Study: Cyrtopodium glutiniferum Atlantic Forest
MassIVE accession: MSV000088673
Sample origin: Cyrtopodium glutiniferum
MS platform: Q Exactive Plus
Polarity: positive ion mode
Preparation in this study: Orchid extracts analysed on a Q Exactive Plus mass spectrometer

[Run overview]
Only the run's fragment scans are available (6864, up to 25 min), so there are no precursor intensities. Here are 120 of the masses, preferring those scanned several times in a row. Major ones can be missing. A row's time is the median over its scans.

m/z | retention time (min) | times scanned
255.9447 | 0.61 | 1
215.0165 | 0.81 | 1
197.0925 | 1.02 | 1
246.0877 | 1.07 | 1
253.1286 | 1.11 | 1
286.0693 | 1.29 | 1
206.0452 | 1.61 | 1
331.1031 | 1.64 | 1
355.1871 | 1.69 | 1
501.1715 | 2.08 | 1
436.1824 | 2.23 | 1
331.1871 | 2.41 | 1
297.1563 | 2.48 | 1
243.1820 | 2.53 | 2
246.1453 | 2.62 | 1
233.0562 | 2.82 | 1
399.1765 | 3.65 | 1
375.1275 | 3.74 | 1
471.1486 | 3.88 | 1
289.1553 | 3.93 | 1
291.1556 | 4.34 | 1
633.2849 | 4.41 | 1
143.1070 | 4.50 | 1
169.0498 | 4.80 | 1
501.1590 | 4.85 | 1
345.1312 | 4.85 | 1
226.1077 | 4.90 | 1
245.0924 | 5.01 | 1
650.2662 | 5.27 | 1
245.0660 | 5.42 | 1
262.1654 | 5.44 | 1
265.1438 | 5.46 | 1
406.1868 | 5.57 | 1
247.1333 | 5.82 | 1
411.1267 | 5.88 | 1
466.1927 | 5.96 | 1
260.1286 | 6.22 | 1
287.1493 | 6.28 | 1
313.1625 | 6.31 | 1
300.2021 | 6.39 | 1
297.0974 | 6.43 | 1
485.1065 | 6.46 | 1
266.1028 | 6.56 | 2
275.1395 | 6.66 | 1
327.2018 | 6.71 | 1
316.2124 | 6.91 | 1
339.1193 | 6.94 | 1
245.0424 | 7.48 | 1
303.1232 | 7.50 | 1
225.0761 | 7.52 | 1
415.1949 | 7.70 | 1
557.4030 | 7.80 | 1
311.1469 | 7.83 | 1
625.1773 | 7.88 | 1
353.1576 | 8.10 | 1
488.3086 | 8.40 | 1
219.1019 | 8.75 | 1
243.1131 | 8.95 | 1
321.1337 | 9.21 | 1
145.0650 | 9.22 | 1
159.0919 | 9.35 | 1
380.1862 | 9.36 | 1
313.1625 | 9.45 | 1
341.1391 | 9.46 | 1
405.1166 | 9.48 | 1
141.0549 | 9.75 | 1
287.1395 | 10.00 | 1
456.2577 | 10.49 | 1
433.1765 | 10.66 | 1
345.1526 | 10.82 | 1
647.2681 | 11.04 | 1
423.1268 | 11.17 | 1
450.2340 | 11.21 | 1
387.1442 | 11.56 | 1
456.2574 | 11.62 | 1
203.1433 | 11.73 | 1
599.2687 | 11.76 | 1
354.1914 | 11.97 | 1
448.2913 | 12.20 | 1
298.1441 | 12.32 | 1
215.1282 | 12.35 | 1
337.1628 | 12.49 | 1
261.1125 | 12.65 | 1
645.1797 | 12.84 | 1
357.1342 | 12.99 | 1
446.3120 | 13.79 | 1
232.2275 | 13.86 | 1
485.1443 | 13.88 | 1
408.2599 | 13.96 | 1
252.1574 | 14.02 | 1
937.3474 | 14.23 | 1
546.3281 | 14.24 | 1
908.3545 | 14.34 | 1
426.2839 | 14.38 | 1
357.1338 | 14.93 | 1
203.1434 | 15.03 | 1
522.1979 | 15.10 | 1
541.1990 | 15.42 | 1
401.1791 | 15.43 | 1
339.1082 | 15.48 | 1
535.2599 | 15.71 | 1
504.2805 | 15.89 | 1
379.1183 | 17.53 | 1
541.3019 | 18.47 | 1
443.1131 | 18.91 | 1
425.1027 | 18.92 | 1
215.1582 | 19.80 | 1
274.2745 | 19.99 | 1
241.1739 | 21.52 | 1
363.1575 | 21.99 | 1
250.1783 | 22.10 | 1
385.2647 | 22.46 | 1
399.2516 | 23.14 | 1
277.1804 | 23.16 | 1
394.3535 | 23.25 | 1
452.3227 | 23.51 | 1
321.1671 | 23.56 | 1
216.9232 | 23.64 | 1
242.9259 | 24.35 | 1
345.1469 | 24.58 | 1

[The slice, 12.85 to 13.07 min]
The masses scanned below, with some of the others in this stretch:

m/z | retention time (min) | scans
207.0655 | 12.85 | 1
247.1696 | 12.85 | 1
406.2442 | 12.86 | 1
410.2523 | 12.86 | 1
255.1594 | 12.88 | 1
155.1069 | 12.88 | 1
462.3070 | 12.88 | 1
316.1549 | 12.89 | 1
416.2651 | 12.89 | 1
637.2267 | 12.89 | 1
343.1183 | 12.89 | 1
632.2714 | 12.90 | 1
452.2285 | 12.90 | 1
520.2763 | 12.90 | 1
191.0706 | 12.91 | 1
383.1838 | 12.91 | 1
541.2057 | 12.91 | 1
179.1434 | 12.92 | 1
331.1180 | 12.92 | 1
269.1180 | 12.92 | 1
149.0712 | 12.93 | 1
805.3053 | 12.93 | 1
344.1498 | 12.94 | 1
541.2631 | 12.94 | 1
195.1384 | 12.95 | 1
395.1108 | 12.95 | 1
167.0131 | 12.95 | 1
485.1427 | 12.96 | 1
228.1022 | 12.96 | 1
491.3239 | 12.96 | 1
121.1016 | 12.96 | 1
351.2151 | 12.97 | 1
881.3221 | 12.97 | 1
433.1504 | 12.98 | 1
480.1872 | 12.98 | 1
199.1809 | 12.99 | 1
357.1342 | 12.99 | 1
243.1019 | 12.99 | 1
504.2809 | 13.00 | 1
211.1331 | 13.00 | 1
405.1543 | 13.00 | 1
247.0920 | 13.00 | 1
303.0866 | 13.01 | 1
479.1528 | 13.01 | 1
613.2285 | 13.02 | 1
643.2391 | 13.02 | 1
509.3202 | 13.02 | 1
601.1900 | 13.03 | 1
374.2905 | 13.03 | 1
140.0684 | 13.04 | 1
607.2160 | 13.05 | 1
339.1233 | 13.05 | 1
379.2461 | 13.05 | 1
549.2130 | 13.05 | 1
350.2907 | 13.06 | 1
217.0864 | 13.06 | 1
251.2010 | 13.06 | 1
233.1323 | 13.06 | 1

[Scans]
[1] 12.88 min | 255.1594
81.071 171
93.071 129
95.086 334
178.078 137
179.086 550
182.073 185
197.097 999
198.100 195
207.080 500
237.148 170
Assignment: Neutral losses: H2O to 237.148. Composition C14H23O4+; not identified further. Another ion of the same compound would help confirm this.

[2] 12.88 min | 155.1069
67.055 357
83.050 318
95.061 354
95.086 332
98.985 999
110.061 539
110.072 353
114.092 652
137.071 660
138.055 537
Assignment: Neutral losses: C2H4O2 to 95.086. Small ions: 114.092 C6H12NO+, 110.072 C5H8N3+, 110.061 C6H8NO+, 95.086 C7H11+, 95.061 C5H7N2+. Commonly read as 110.072 (histidine immonium), though other structures fit. Formula: undetermined. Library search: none.

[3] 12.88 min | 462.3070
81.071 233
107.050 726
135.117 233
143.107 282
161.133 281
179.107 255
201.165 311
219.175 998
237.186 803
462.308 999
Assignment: Best ion formula, uncertain: C23H44NO8+. This spectrum alone may not be enough to confirm it. Estimated probability 0.65.

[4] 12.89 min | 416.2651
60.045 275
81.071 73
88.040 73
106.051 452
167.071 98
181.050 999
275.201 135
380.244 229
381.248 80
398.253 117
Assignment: Neutral losses: 2 H2O to 380.244. Fragment formulas: 181.050 C9H9O4+, 106.051 C3H8NO3+. Ion C21H38NO7+, likely [M+H]+ of C21H37NO7; structure open. Estimated probability 0.88.

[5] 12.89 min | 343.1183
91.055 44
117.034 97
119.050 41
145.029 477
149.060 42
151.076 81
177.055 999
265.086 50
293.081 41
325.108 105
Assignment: Fragments: 177.055 C10H9O3+, 145.029 C9H5O2+. Ion C19H19O6+, likely [M+H]+ of C19H18O6; structure open. Estimated probability 0.90.

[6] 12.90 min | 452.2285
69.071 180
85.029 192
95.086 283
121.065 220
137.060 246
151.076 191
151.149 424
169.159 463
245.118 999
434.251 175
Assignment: Peaks explained: 245.118 C15H17O3+, 169.159 C11H21O+, 151.149 C11H19+. Ion C23H34NO8+, likely [M+NH4]+ of C23H30O8; structure open. Estimated probability 0.82.

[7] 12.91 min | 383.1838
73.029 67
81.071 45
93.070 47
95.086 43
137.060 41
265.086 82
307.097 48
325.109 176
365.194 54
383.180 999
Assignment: Small ions: 95.086 C7H11+, 93.070 C7H9+, 81.071 C6H9+, 73.029 C3H5O2+. Formula: undetermined. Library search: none.

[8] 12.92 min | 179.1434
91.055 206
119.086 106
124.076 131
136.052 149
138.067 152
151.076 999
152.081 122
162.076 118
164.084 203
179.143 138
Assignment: Peaks explained: 119.086 C9H11+, 91.055 C7H7+. Composition C12H19O+; not identified further. Some main peaks are unassigned, so the spectrum may be mixed.

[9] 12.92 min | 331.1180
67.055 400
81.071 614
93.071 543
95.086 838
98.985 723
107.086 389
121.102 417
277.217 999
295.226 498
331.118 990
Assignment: Best ion formula, uncertain: C18H19O6+. Another ion of the same compound would help confirm this. Estimated probability 0.69.

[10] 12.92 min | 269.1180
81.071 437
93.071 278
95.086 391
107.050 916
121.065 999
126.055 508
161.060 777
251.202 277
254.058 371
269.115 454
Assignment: Peaks explained: 161.060 C10H9O2+, 121.065 C8H9O+, 107.050 C7H7O+. Ion C17H17O3+, likely [M+H]+ of C17H16O3; structure open. Estimated probability 0.96.

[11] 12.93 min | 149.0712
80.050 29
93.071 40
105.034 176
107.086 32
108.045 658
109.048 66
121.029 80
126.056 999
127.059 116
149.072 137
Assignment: Peaks explained: 108.045 C6H6NO+, 105.034 C7H5O+. Best ion formula, uncertain: C8H9N2O+.

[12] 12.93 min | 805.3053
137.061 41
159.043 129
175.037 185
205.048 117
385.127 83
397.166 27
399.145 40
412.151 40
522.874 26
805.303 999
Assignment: Small ions: 137.061 C8H9O2+. Formula: undetermined. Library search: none.

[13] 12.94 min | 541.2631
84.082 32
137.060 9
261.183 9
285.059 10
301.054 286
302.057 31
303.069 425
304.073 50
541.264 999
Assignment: Assigned product ions: 303.069 C10H16NaO9+, 301.054 C10H14NaO9+. Ion C25H42NaO11+, likely [M+Na]+ of C25H42O11; structure open. Estimated probability 0.97.

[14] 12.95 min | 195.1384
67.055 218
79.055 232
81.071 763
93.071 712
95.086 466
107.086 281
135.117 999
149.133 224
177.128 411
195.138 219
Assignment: Assigned product ions: 135.117 C10H15+, 81.071 C6H9+. Composition C12H19O2+; not identified further. Estimated probability 1.00.

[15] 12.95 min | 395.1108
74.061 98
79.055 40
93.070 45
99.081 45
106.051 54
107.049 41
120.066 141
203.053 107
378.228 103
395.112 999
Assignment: Best ion formula, uncertain: C20H20NaO7+. This scan alone may not settle the call.

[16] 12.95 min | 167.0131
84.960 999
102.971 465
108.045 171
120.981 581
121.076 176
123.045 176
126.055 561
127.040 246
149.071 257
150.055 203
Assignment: Reads as calcium adduct ion (CaC5H7N2O2+). Estimated probability 0.65.

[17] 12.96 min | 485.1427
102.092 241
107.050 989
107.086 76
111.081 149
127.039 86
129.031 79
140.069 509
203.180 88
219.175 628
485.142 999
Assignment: Best ion formula, uncertain: C23H26NaO10+. Another ion of the same compound would help confirm this. Estimated probability 0.78.

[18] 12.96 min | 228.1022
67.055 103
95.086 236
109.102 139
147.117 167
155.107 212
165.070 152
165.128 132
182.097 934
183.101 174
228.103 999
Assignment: Neutral losses: CH2O2 to 182.097. Fragments: 182.097 C13H12N+, 165.070 C13H9+. Ion C14H14NO2+, likely [M+H]+ of C14H13NO2; structure open. Estimated probability 0.81.

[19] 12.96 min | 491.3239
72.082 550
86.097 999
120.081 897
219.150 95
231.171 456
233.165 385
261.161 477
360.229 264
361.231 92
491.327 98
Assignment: Peaks explained: 120.081 C8H10N+, 86.097 C5H12N+, 72.082 C4H10N+. Ion C26H43N4O5+, likely [M+H]+ of C26H42N4O5; structure open. Estimated probability 0.93. Class: Polypeptides.

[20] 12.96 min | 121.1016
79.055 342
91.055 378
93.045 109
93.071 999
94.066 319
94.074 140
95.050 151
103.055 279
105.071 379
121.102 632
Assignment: Fragments: 105.071 C8H9+, 93.071 C7H9+, 91.055 C7H7+, 79.055 C6H7+. Composition C9H13+; not identified further. Estimated probability 0.96.

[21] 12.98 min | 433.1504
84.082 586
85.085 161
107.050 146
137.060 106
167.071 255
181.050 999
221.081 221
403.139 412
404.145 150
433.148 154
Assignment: Small ions: 107.050 C7H7O+, 84.082 C5H10N+. Commonly read as 84.082 (lysine or pipecolate immonium), though other structures fit. Formula: undetermined. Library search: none.

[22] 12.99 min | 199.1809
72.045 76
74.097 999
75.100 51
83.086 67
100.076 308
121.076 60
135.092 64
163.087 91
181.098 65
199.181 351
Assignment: Peaks explained: 100.076 C5H10NO+, 74.097 C4H12N+. Ion C11H23N2O+, likely [M+H]+ of C11H22N2O; structure open. Estimated probability 0.97. Class: Organic carbonic acids and derivatives.
Possible structures for C11H22N2O [M+H]+ (probability): 3-cyclohexyl-1,1-diethylurea, CCN(CC)C(=O)NC1CCCCC1: 0.17; 3-(cyclopentylmethyl)-1,1-diethylurea, CCN(CC)C(=O)NCC1CCCC1: 0.05; other: 0.78

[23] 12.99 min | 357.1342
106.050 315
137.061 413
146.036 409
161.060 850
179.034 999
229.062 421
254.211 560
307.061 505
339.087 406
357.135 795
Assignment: Best ion formula, uncertain: C20H21O6+. This scan alone may not settle the call. Estimated probability 0.75.

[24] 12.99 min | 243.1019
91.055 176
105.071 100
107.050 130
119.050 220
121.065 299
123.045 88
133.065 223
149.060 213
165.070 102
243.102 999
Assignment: Peaks explained: 149.060 C9H9O2+, 133.065 C9H9O+, 121.065 C8H9O+, 119.050 C8H7O+. Composition C15H15O3+; not identified further. Estimated probability 1.00. Class: Stilbenes.

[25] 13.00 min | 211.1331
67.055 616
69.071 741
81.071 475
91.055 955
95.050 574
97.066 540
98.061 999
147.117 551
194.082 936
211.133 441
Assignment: Neutral losses: CH2O2 + H2O to 147.117. Assigned ions: 91.055 C7H7+, 69.071 C5H9+. Ion C12H19O3+, likely [M+H]+ of C12H18O3; structure open. Estimated probability 0.74.

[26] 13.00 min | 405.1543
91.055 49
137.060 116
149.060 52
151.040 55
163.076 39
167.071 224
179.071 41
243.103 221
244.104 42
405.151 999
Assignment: Neutral losses: C6H10O5 to 243.103. Small ions: 91.055 C7H7+. Commonly read as 91.055 (benzyl or tropylium), though other structures fit. Ranked ion formulas (unconfirmed): C16H26ClN4O6+, score 0.11. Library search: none.

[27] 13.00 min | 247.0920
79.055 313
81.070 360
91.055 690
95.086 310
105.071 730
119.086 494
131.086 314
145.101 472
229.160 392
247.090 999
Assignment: Small ions: 131.086 C10H11+, 119.086 C9H11+, 105.071 C8H9+, 91.055 C7H7+, 81.070 C6H9+. Commonly read as 91.055 (benzyl or tropylium), though other structures fit. Formula: undetermined. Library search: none.

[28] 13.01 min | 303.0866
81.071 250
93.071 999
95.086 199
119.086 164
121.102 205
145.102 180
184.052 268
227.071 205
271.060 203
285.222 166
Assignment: Peaks explained: 227.071 C14H11O3+, 119.086 C9H11+, 93.071 C7H9+, 81.071 C6H9+. Ion C16H15O6+, likely [M+H]+ of C16H14O6; structure open. Estimated probability 0.97.

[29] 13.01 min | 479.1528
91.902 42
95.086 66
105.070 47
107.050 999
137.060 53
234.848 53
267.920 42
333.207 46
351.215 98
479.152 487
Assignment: Ion C21H28NaO11+, likely [M+Na]+ of C21H28O11; structure open. This scan alone may not settle the call. Estimated probability 0.74.

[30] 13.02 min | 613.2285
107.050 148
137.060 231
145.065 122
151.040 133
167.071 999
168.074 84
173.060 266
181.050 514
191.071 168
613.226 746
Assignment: Small ions: 145.065 C10H9O+, 107.050 C7H7O+. Formula: undetermined. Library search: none. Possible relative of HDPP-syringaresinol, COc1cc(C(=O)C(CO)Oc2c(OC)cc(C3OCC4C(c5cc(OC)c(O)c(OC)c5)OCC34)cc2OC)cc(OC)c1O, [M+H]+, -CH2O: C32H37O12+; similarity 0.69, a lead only.

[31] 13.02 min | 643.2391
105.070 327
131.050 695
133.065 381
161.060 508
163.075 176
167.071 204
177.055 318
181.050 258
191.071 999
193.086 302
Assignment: Assigned product ions: 191.071 C11H11O3+, 131.050 C9H7O+. Ion C33H39O13+, likely [M+H]+ of C33H38O13; structure open. Estimated probability 0.84.

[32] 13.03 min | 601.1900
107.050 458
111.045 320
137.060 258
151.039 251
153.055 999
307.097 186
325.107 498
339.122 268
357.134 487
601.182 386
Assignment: Ion C28H34NaO13+, likely [M+Na]+ of C28H34O13; structure open. This scan alone may not settle the call. Estimated probability 0.88.

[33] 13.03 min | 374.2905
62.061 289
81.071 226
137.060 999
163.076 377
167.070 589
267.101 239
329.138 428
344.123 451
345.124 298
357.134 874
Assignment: Best ion formula, uncertain: C20H40NO5+. This spectrum alone may not be enough to confirm it. Estimated probability 0.55.

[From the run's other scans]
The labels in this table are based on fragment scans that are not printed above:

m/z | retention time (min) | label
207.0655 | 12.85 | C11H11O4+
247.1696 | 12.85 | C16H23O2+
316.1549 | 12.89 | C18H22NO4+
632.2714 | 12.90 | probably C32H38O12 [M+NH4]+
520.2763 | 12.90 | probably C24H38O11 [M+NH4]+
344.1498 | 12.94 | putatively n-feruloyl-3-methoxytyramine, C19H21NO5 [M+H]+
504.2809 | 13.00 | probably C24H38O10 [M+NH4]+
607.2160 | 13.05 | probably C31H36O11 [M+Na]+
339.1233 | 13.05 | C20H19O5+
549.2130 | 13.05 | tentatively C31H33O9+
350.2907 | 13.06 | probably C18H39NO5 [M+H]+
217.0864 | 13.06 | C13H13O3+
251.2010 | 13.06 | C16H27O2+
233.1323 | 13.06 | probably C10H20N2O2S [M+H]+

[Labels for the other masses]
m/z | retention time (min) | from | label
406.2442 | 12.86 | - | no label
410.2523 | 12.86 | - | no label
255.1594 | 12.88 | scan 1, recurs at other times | probably C14H23O4+ (perhaps background, or a peak's tail)
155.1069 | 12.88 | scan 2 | no label
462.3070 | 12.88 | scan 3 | tentatively C23H44NO8+
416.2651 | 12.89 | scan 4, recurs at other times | probably C21H37NO7 [M+H]+ (perhaps background, or a peak's tail)
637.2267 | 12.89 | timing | probably [M+Na]+ of the molecule that gives 632.2714 (C32H38O12)
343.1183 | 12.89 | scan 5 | probably C19H18O6 [M+H]+
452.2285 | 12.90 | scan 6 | probably C23H30O8 [M+NH4]+
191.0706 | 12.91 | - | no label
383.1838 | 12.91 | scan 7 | no label
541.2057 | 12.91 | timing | probably [M+K]+ of the molecule that gives 520.2763 (C24H38O11)
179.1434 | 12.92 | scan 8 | probably C12H19O+ (the spectrum may be mixed)
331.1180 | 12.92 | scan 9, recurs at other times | tentatively C18H19O6+ (perhaps background, or a peak's tail)
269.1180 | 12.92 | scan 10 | probably C17H16O3 [M+H]+
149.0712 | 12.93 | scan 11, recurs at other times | tentatively C8H9N2O+ (perhaps background, or a peak's tail)
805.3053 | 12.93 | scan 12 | no label
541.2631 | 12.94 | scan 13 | probably C25H42O11 [M+Na]+
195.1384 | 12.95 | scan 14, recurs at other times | C12H19O2+ (perhaps background, or a peak's tail)
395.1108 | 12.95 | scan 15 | tentatively C20H20NaO7+
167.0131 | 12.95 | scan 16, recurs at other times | probably a calcium adduct ion (perhaps background, or a peak's tail)
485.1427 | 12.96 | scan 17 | tentatively C23H26NaO10+
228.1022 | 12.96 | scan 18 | probably C14H13NO2 [M+H]+
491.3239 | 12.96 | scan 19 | probably C26H42N4O5 [M+H]+
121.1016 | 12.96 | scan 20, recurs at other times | C9H13+ (perhaps background, or a peak's tail)
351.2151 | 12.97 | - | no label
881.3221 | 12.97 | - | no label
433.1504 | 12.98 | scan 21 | no label
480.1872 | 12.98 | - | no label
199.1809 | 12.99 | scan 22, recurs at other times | probably C11H22N2O [M+H]+ (perhaps background, or a peak's tail)
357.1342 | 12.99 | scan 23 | tentatively C20H21O6+
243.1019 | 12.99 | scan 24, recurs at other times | C15H15O3+ (perhaps background, or a peak's tail)
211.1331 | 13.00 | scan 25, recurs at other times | probably C12H18O3 [M+H]+ (perhaps background, or a peak's tail)
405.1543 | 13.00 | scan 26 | no label
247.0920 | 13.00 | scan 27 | no label
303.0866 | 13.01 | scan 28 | probably C16H14O6 [M+H]+
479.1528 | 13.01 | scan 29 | probably C21H28O11 [M+Na]+
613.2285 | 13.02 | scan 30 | no label
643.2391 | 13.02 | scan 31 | probably C33H38O13 [M+H]+
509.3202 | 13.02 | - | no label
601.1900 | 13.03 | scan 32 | probably C28H34O13 [M+Na]+
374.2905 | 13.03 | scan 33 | tentatively C20H40NO5+
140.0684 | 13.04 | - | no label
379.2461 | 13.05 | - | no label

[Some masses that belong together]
- At 12.90 min, 2 masses probably come from one molecule, C32H38O12: 632.2714 [M+NH4]+ and 637.2267 [M+Na]+.
- At 12.90 min, 2 masses probably come from one molecule, C24H38O11: 520.2763 [M+NH4]+ and 541.2057 [M+K]+.